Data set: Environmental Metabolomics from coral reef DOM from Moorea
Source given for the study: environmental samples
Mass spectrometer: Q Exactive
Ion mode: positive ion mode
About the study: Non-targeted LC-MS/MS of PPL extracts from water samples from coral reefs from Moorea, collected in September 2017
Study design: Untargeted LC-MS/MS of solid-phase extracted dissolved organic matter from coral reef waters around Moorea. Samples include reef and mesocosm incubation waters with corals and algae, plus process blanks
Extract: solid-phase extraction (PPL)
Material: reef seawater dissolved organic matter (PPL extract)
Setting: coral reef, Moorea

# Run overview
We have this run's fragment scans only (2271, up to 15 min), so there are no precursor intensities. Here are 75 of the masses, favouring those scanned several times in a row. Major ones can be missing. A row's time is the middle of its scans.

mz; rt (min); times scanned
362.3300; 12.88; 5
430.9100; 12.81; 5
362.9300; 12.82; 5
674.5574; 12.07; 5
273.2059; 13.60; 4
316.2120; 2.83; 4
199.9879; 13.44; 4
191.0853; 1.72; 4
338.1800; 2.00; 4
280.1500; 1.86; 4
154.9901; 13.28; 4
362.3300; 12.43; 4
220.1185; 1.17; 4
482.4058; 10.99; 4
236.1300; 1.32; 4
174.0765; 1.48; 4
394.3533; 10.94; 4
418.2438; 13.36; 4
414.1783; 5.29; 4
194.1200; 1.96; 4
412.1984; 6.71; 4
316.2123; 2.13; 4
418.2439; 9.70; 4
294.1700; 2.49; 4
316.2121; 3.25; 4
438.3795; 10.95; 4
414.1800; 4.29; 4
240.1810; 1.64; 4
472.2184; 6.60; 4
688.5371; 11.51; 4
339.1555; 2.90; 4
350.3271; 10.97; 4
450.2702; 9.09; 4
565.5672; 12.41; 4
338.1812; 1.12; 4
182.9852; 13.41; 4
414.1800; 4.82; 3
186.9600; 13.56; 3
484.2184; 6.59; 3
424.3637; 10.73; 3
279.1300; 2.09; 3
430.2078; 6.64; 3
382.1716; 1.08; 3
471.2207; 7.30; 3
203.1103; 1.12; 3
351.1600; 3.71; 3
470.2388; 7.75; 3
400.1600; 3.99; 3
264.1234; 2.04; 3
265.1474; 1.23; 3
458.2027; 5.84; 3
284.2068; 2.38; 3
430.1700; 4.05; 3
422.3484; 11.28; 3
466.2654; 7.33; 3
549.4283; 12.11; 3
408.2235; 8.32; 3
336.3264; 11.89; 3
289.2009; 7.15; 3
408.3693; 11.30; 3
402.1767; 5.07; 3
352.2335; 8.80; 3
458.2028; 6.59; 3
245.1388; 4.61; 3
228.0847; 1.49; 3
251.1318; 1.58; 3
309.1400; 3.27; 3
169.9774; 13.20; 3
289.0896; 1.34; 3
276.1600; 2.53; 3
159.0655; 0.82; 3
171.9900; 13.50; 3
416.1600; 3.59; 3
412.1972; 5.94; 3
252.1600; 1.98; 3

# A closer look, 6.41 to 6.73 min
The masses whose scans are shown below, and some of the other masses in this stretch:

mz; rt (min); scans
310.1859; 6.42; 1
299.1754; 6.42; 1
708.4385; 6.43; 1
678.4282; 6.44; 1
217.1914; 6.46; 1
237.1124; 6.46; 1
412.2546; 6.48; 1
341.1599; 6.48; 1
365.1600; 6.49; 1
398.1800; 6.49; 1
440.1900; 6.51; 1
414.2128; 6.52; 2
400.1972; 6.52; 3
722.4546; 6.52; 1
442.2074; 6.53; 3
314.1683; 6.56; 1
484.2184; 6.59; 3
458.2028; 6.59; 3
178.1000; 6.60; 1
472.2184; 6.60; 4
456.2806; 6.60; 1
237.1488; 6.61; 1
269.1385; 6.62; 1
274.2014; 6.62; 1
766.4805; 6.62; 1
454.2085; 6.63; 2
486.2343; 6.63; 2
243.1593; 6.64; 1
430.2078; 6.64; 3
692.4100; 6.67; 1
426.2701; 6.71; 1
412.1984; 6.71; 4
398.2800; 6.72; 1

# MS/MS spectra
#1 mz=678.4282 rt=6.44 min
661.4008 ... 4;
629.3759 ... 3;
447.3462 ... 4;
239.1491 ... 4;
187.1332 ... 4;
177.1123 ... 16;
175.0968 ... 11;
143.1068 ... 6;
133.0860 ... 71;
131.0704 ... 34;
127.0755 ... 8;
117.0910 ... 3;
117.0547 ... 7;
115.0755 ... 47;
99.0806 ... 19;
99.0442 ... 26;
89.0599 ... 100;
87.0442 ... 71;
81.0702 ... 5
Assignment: Ion C30H64NO15+, likely [M+NH4]+ of C30H60O15; structure open. (p = 0.98).
Peak formulas, by exact mass: 661.4008: C30H61O15+ loss of NH3 | 239.1491: C10H23O6+ | 177.1123: C8H17O4+ | 175.0968: C8H15O4+ | 143.1068: C8H15O2+ | 133.0860: C6H13O3+ | 131.0704: C6H11O3+ | 127.0755: C7H11O2+ | 117.0547: C5H9O3+ | 115.0755: C6H11O2+ | 99.0806: C6H11O+ | 99.0442: C5H7O2+ | 89.0599: C4H9O2+ | 87.0442: C4H7O2+ | 81.0702: C6H9+

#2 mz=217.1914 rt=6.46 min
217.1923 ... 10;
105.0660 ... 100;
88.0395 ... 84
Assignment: Ion C11H25N2O2+, likely [M+H]+ of C11H24N2O2; structure open. (p = 0.89).
Peak formulas, by exact mass: 217.1923: C11H25N2O2+ (precursor) | 105.0660: C3H9N2O2+ loss of C8H16 | 88.0395: C3H6NO2+ loss of C8H19N

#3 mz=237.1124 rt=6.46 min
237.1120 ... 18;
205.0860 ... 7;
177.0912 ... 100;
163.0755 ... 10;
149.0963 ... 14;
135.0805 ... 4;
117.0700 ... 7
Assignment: Ion formula C13H17O4+; adduct and structure open. (p = 1.00).
Peak formulas, by exact mass: 237.1120: C13H17O4+ (precursor) | 205.0860: C12H13O3+ loss of CH4O | 177.0912: C11H13O2+ loss of C2H4O2 | 163.0755: C10H11O2+ loss of C3H6O2 | 149.0963: C10H13O+ loss of C3H4O3 | 135.0805: C9H11O+ loss of C4H6O3 | 117.0700: C9H9+ loss of C4H8O4

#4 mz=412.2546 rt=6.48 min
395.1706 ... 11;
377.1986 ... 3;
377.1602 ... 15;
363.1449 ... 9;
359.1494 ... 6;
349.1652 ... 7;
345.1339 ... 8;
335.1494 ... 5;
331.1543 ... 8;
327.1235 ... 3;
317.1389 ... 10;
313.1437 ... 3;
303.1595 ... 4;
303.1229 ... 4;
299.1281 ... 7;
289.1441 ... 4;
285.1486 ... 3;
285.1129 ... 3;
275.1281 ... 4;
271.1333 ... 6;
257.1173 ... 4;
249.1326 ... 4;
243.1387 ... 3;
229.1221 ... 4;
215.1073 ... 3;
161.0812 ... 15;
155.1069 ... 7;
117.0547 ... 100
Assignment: Ion C18H38NO9+, likely [M+NH4]+ of C18H34O9; structure open. (p = 0.94).
Peak formulas, by exact mass: 161.0812: C7H13O4+ | 155.1069: C9H15O2+ | 117.0547: C5H9O3+
Chance of each structure for C18H34O9 [M+NH4]+: C=CCOCCOCCOCCOCCOCCOCCOCC(=O)OC: 9% | COC(=O)COCCOCCOCCOCCOCCOC1CCCCO1: 3% | other: 88%

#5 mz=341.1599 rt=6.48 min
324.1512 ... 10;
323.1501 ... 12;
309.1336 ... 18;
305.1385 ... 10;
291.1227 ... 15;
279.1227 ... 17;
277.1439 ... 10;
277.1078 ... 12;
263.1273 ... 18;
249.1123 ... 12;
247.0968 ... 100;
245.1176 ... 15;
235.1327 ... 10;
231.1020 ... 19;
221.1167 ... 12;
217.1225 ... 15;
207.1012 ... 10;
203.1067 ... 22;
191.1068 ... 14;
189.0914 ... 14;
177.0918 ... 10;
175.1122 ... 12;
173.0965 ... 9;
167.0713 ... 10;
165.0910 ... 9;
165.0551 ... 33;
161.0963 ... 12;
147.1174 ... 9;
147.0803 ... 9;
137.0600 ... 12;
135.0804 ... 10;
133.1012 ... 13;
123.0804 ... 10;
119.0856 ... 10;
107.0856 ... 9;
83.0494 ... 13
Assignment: Ion C17H25O7+, likely [M+H]+ of C17H24O7; structure open. (p = 0.97).
Peak formulas, by exact mass: 323.1501: C17H23O6+ loss of H2O | 309.1336: C16H21O6+ loss of CH4O | 305.1385: C17H21O5+ loss of 2 H2O | 291.1227: C16H19O5+ | 279.1227: C15H19O5+ loss of C2H6O2 | 277.1439: C16H21O4+ loss of CH2O2 + H2O | 277.1078: C15H17O5+ | 263.1273: C15H19O4+ loss of C2H6O3 | 249.1123: C14H17O4+ loss of C3H8O3 | 247.0968: C14H15O4+ | 245.1176: C15H17O3+ | 235.1327: C14H19O3+ loss of C3H6O4 | 231.1020: C14H15O3+ | 221.1167: C13H17O3+ loss of C4H8O4 | 217.1225: C14H17O2+ loss of C3H8O5 | 207.1012: C12H15O3+ loss of C5H10O4 | 203.1067: C13H15O2+ loss of C4H10O5 | 191.1068: C12H15O2+ loss of C5H10O5 | 189.0914: C12H13O2+ loss of C5H12O5 | 177.0918: C11H13O2+ loss of C6H12O5 | 175.1122: C12H15O+ loss of C5H10O6 | 173.0965: C12H13O+ loss of C5H12O6 | 167.0713: C9H11O3+ loss of C8H14O4 | 165.0910: C10H13O2+ loss of C7H12O5 | 165.0551: C9H9O3+ loss of C8H16O4 | 161.0963: C11H13O+ loss of C6H12O6 | 147.1174: C11H15+ loss of C6H10O7 | 147.0803: C10H11O+ loss of C7H14O6 | 137.0600: C8H9O2+ | 135.0804: C9H11O+ | 133.1012: C10H13+ | 123.0804: C8H11O+ | 119.0856: C9H11+ | 107.0856: C8H11+ | 83.0494: C5H7O+

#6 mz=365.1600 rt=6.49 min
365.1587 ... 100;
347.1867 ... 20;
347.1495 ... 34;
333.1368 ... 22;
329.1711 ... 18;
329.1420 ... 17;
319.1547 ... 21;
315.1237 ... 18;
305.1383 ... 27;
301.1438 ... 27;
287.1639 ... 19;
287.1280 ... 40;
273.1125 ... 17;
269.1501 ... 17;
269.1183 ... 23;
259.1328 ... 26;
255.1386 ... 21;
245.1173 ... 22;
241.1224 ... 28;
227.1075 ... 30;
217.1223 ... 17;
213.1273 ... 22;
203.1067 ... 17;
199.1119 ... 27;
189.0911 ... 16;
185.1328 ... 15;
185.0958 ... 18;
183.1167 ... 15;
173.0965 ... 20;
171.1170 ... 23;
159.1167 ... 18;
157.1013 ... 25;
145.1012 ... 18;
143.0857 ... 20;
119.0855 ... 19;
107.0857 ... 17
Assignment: Ion formula C19H25O7+; adduct and structure open. (p = 1.00).
Peak formulas, by exact mass: 365.1587: C19H25O7+ (precursor) | 347.1495: C19H23O6+ loss of H2O | 319.1547: C18H23O5+ loss of CH2O2 | 315.1237: C18H19O5+ | 305.1383: C17H21O5+ loss of C2H4O2 | 301.1438: C18H21O4+ loss of CH2O2 + H2O | 287.1639: C18H23O3+ loss of CH2O4 | 287.1280: C17H19O4+ loss of C2H6O3 | 273.1125: C16H17O4+ loss of C3H8O3 | 269.1183: C17H17O3+ | 259.1328: C16H19O3+ loss of C3H6O4 | 255.1386: C17H19O2+ loss of C2H6O5 | 245.1173: C15H17O3+ loss of C4H8O4 | 241.1224: C16H17O2+ loss of C3H8O5 | 227.1075: C15H15O2+ loss of C4H10O5 | 217.1223: C14H17O2+ loss of C5H8O5 | 213.1273: C15H17O+ loss of C4H8O6 | 203.1067: C13H15O2+ loss of C6H10O5 | 199.1119: C14H15O+ loss of C5H10O6 | 189.0911: C12H13O2+ loss of C7H12O5 | 185.1328: C14H17+ loss of C5H8O7 | 185.0958: C13H13O+ loss of C6H12O6 | 183.1167: C14H15+ loss of C5H10O7 | 173.0965: C12H13O+ loss of C7H12O6 | 171.1170: C13H15+ loss of C6H10O7 | 159.1167: C12H15+ | 157.1013: C12H13+ | 145.1012: C11H13+ | 143.0857: C11H11+ | 119.0855: C9H11+ | 107.0857: C8H11+

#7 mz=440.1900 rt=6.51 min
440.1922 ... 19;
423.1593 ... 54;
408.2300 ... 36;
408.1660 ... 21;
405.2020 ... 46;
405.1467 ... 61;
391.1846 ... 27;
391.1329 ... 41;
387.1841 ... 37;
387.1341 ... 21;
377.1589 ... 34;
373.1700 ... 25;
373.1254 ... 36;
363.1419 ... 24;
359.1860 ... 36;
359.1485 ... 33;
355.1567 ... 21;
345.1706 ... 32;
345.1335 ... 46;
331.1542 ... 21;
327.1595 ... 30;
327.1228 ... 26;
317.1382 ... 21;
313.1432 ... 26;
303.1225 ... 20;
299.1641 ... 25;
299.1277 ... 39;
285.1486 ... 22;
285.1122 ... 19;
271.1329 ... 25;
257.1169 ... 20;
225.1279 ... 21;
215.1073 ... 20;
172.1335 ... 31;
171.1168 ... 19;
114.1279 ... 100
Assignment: By mass alone: 172.1335 C9H18NO2+, 171.1168 C13H15+, 114.1279 C7H16N+. Formula: undetermined. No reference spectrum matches.

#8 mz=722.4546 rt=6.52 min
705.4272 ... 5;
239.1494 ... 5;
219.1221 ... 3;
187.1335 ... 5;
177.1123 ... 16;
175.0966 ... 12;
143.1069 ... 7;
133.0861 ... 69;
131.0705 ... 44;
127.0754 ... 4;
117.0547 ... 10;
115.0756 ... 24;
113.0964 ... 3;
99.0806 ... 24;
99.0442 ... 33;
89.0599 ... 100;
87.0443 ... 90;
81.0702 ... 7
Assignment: Ion C32H68NO16+, likely [M+NH4]+ of C32H64O16; structure open. (p = 0.98).
Peak formulas, by exact mass: 705.4272: C32H65O16+ loss of NH3 | 239.1494: C10H23O6+ | 187.1335: C10H19O3+ | 177.1123: C8H17O4+ | 175.0966: C8H15O4+ | 143.1069: C8H15O2+ | 133.0861: C6H13O3+ | 131.0705: C6H11O3+ | 117.0547: C5H9O3+ | 115.0756: C6H11O2+ | 99.0806: C6H11O+ | 99.0442: C5H7O2+ | 89.0599: C4H9O2+ | 87.0443: C4H7O2+ | 81.0702: C6H9+

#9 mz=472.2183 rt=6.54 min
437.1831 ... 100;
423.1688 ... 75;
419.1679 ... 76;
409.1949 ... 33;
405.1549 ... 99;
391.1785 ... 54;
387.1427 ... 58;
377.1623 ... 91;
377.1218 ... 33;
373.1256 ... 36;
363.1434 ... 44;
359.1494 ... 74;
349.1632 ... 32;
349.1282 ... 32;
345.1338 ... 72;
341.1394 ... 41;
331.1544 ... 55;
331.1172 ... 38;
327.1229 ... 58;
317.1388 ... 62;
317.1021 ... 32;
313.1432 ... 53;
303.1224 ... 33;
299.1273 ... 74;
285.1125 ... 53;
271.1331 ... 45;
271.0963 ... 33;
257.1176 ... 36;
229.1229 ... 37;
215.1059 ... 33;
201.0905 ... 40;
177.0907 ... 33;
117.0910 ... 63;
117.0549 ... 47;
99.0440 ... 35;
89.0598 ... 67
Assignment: Ion formula C22H34NO10+; adduct and structure open. (p = 0.97).
Peak formulas, by exact mass: 405.1549: C21H25O8+ | 363.1434: C19H23O7+ | 359.1494: C20H23O6+ | 345.1338: C19H21O6+ | 341.1394: C20H21O5+ | 331.1544: C19H23O5+ | 327.1229: C19H19O5+ | 313.1432: C19H21O4+ | 257.1176: C16H17O3+ | 229.1229: C15H17O2+ | 215.1059: C14H15O2+ | 201.0905: C13H13O2+ | 177.0907: C11H13O2+ | 117.0910: C6H13O2+ | 117.0549: C5H9O3+ | 99.0440: C5H7O2+ | 89.0598: C4H9O2+

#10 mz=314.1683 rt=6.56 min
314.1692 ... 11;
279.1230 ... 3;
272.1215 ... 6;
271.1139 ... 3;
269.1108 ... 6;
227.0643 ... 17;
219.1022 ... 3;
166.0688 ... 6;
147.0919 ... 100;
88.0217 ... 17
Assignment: By mass alone: 147.0919 C9H11N2+. Tentative formulas, best first: C18H24N3S+ 0.19. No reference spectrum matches.

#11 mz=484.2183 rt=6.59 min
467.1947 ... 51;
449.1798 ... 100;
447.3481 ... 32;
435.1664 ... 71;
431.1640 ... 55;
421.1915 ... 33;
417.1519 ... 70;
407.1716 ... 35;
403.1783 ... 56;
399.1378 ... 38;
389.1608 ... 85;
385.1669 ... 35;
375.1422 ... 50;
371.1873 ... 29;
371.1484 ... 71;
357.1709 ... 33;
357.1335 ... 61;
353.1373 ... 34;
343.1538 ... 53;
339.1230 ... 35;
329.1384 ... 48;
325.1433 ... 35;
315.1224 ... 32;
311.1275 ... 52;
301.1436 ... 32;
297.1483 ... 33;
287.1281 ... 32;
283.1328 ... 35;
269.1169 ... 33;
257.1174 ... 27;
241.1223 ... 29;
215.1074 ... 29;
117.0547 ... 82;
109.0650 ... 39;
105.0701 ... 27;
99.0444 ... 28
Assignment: Ion C23H34NO10+, likely [M+NH4]+ of C23H30O10; structure open. (p = 0.96).
Peak formulas, by exact mass: 449.1798: C23H29O9+ loss of H2O + NH3 | 435.1664: C22H27O9+ | 407.1716: C21H27O8+ loss of C2H7NO2 | 389.1608: C21H25O7+ | 371.1484: C21H23O6+ | 357.1709: C21H25O5+ | 357.1335: C20H21O6+ | 343.1538: C20H23O5+ | 339.1230: C20H19O5+ | 325.1433: C20H21O4+ | 301.1436: C18H21O4+ loss of C5H13NO6 | 287.1281: C17H19O4+ loss of C6H15NO6 | 257.1174: C16H17O3+ | 241.1223: C16H17O2+ | 215.1074: C14H15O2+ | 117.0547: C5H9O3+ | 109.0650: C7H9O+ | 105.0701: C8H9+ | 99.0444: C5H7O2+

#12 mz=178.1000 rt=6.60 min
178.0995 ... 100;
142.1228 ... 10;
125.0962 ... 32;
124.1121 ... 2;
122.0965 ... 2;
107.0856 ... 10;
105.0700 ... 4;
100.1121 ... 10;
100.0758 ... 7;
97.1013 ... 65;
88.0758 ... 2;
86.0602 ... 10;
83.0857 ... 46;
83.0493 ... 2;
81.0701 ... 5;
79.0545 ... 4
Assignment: Tentatively 8-chlorooctanamide, NC(=O)CCCCCCCCl (C8H16ClNO, [M+H]+). (p = 0.64). Class: Fatty Acyls.
Peak formulas, by exact mass: 178.0995: C8H17ClNO+ (precursor) | 142.1228: C8H16NO+ loss of HCl | 100.1121: C6H14N+ loss of C2H3ClO | 100.0758: C5H10NO+ loss of C3H7Cl | 97.1013: C7H13+ loss of CH4ClNO | 86.0602: C4H8NO+ loss of C4H9Cl | 83.0857: C6H11+ loss of C2H6ClNO | 81.0701: C6H9+ | 79.0545: C6H7+
Chance of each structure for C8H16ClNO [M+H]+: 8-chlorooctanamide, NC(=O)CCCCCCCCl: 64% | other: 36%

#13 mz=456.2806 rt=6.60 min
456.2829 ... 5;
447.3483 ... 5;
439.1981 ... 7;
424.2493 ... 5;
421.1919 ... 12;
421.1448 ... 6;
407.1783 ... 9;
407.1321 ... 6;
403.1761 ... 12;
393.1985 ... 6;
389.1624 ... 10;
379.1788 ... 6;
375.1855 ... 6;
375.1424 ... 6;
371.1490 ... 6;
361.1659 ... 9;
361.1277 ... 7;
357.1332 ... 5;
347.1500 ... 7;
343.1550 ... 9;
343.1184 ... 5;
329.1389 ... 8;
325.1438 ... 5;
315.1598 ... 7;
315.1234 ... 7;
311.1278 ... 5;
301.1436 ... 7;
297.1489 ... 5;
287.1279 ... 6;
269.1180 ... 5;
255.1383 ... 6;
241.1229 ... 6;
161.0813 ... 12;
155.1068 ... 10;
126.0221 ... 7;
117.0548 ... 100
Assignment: Ion C20H42NO10+, likely [M+NH4]+ of C20H38O10; structure open. (p = 0.95).
Peak formulas, by exact mass: 456.2829: C20H42NO10+ (precursor) | 241.1229: C16H17O2+ | 161.0813: C7H13O4+ | 155.1068: C9H15O2+ | 117.0548: C5H9O3+

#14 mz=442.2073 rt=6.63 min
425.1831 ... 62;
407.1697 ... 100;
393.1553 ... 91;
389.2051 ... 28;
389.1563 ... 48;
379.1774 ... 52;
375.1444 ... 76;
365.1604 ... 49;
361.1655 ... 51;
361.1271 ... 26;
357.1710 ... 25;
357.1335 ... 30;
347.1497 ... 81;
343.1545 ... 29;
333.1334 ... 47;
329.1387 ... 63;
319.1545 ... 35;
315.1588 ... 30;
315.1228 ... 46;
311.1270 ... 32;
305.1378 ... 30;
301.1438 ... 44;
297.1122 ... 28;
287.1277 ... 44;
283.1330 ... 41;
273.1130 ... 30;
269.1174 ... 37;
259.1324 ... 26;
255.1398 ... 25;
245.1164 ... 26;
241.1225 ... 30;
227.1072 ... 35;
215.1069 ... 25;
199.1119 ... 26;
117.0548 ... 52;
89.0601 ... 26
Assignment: Ion formula C21H32NO9+; adduct and structure open. (p = 1.00).
Peak formulas, by exact mass: 407.1697: C21H27O8+ loss of H2O + NH3 | 393.1553: C20H25O8+ | 389.2051: C18H31NO8+• | 375.1444: C20H23O7+ | 365.1604: C19H25O7+ loss of C2H7NO2 | 361.1655: C20H25O6+ | 357.1335: C20H21O6+ | 347.1497: C19H23O6+ | 343.1545: C20H23O5+ | 333.1334: C18H21O6+ | 329.1387: C19H21O5+ | 319.1545: C18H23O5+ loss of C3H9NO4 | 315.1588: C19H23O4+ | 315.1228: C18H19O5+ | 305.1378: C17H21O5+ loss of C4H11NO4 | 301.1438: C18H21O4+ | 297.1122: C18H17O4+ | 283.1330: C18H19O3+ | 259.1324: C16H19O3+ loss of C5H13NO6 | 241.1225: C16H17O2+ | 227.1072: C15H15O2+ | 215.1069: C14H15O2+ | 199.1119: C14H15O+ | 117.0548: C5H9O3+ | 89.0601: C4H9O2+

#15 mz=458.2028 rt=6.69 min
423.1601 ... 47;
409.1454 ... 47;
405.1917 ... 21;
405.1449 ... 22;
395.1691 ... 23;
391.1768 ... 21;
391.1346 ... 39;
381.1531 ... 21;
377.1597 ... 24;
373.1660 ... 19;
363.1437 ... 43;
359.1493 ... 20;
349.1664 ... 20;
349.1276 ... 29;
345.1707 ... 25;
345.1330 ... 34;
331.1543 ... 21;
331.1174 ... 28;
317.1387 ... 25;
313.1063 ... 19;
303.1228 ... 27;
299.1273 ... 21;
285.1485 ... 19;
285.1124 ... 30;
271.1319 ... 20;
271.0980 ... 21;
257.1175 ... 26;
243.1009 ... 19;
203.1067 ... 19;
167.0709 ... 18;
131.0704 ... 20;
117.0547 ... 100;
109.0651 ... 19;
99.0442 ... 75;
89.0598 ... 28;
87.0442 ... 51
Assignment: Ion C21H32NO10+, likely [M+NH4]+ of C21H28O10; structure open. (p = 0.87).
Peak formulas, by exact mass: 377.1597: C20H25O7+ | 363.1437: C19H23O7+ | 359.1493: C20H23O6+ | 349.1276: C18H21O7+ | 345.1707: C20H25O5+ | 345.1330: C19H21O6+ | 331.1543: C19H23O5+ | 331.1174: C18H19O6+ | 317.1387: C18H21O5+ | 313.1063: C18H17O5+ | 299.1273: C18H19O4+ | 285.1485: C18H21O3+ | 243.1009: C15H15O3+ | 203.1067: C13H15O2+ | 167.0709: C9H11O3+ | 131.0704: C6H11O3+ | 117.0547: C5H9O3+ | 109.0651: C7H9O+ | 99.0442: C5H7O2+ | 89.0598: C4H9O2+ | 87.0442: C4H7O2+

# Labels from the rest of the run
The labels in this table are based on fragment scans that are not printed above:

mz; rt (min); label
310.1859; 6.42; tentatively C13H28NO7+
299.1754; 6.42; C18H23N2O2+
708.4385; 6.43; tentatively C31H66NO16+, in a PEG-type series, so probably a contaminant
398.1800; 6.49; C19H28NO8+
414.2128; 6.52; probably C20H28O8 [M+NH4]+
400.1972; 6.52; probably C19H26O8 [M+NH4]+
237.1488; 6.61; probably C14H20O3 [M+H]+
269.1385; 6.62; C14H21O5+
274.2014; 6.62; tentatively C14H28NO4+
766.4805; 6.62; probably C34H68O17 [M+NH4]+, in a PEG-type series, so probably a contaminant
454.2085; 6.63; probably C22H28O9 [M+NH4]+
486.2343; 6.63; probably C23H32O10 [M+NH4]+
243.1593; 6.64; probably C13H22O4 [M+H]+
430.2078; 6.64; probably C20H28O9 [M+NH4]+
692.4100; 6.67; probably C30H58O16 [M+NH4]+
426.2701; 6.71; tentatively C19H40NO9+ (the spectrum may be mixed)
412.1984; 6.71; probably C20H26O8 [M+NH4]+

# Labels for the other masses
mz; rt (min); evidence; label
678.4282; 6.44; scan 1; probably C30H60O15 [M+NH4]+, in a PEG-type series, so probably a contaminant
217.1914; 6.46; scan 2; probably C11H24N2O2 [M+H]+
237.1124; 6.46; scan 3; C13H17O4+
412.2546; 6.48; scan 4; probably C18H34O9 [M+NH4]+
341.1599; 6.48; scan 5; probably C17H24O7 [M+H]+
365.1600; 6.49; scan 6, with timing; probably [M+H-H2O]+ of the molecule that gives 400.1972 (C19H26O8)
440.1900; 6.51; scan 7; not assigned
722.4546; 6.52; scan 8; probably C32H64O16 [M+NH4]+, in a PEG-type series, so probably a contaminant
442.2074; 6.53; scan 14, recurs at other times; C21H32NO9+ (perhaps background, or a peak's tail)
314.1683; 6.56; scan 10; not assigned
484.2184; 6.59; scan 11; probably C23H30O10 [M+NH4]+
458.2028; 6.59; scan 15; probably C21H28O10 [M+NH4]+
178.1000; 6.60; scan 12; tentatively 8-chlorooctanamide, C8H16ClNO [M+H]+
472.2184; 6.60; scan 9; C22H34NO10+
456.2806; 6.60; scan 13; probably C20H38O10 [M+NH4]+
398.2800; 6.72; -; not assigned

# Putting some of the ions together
- At 6.52 min, 2 masses probably come from one molecule, C19H26O8: 400.1972 [M+NH4]+ and 365.1600 [M+H-H2O]+.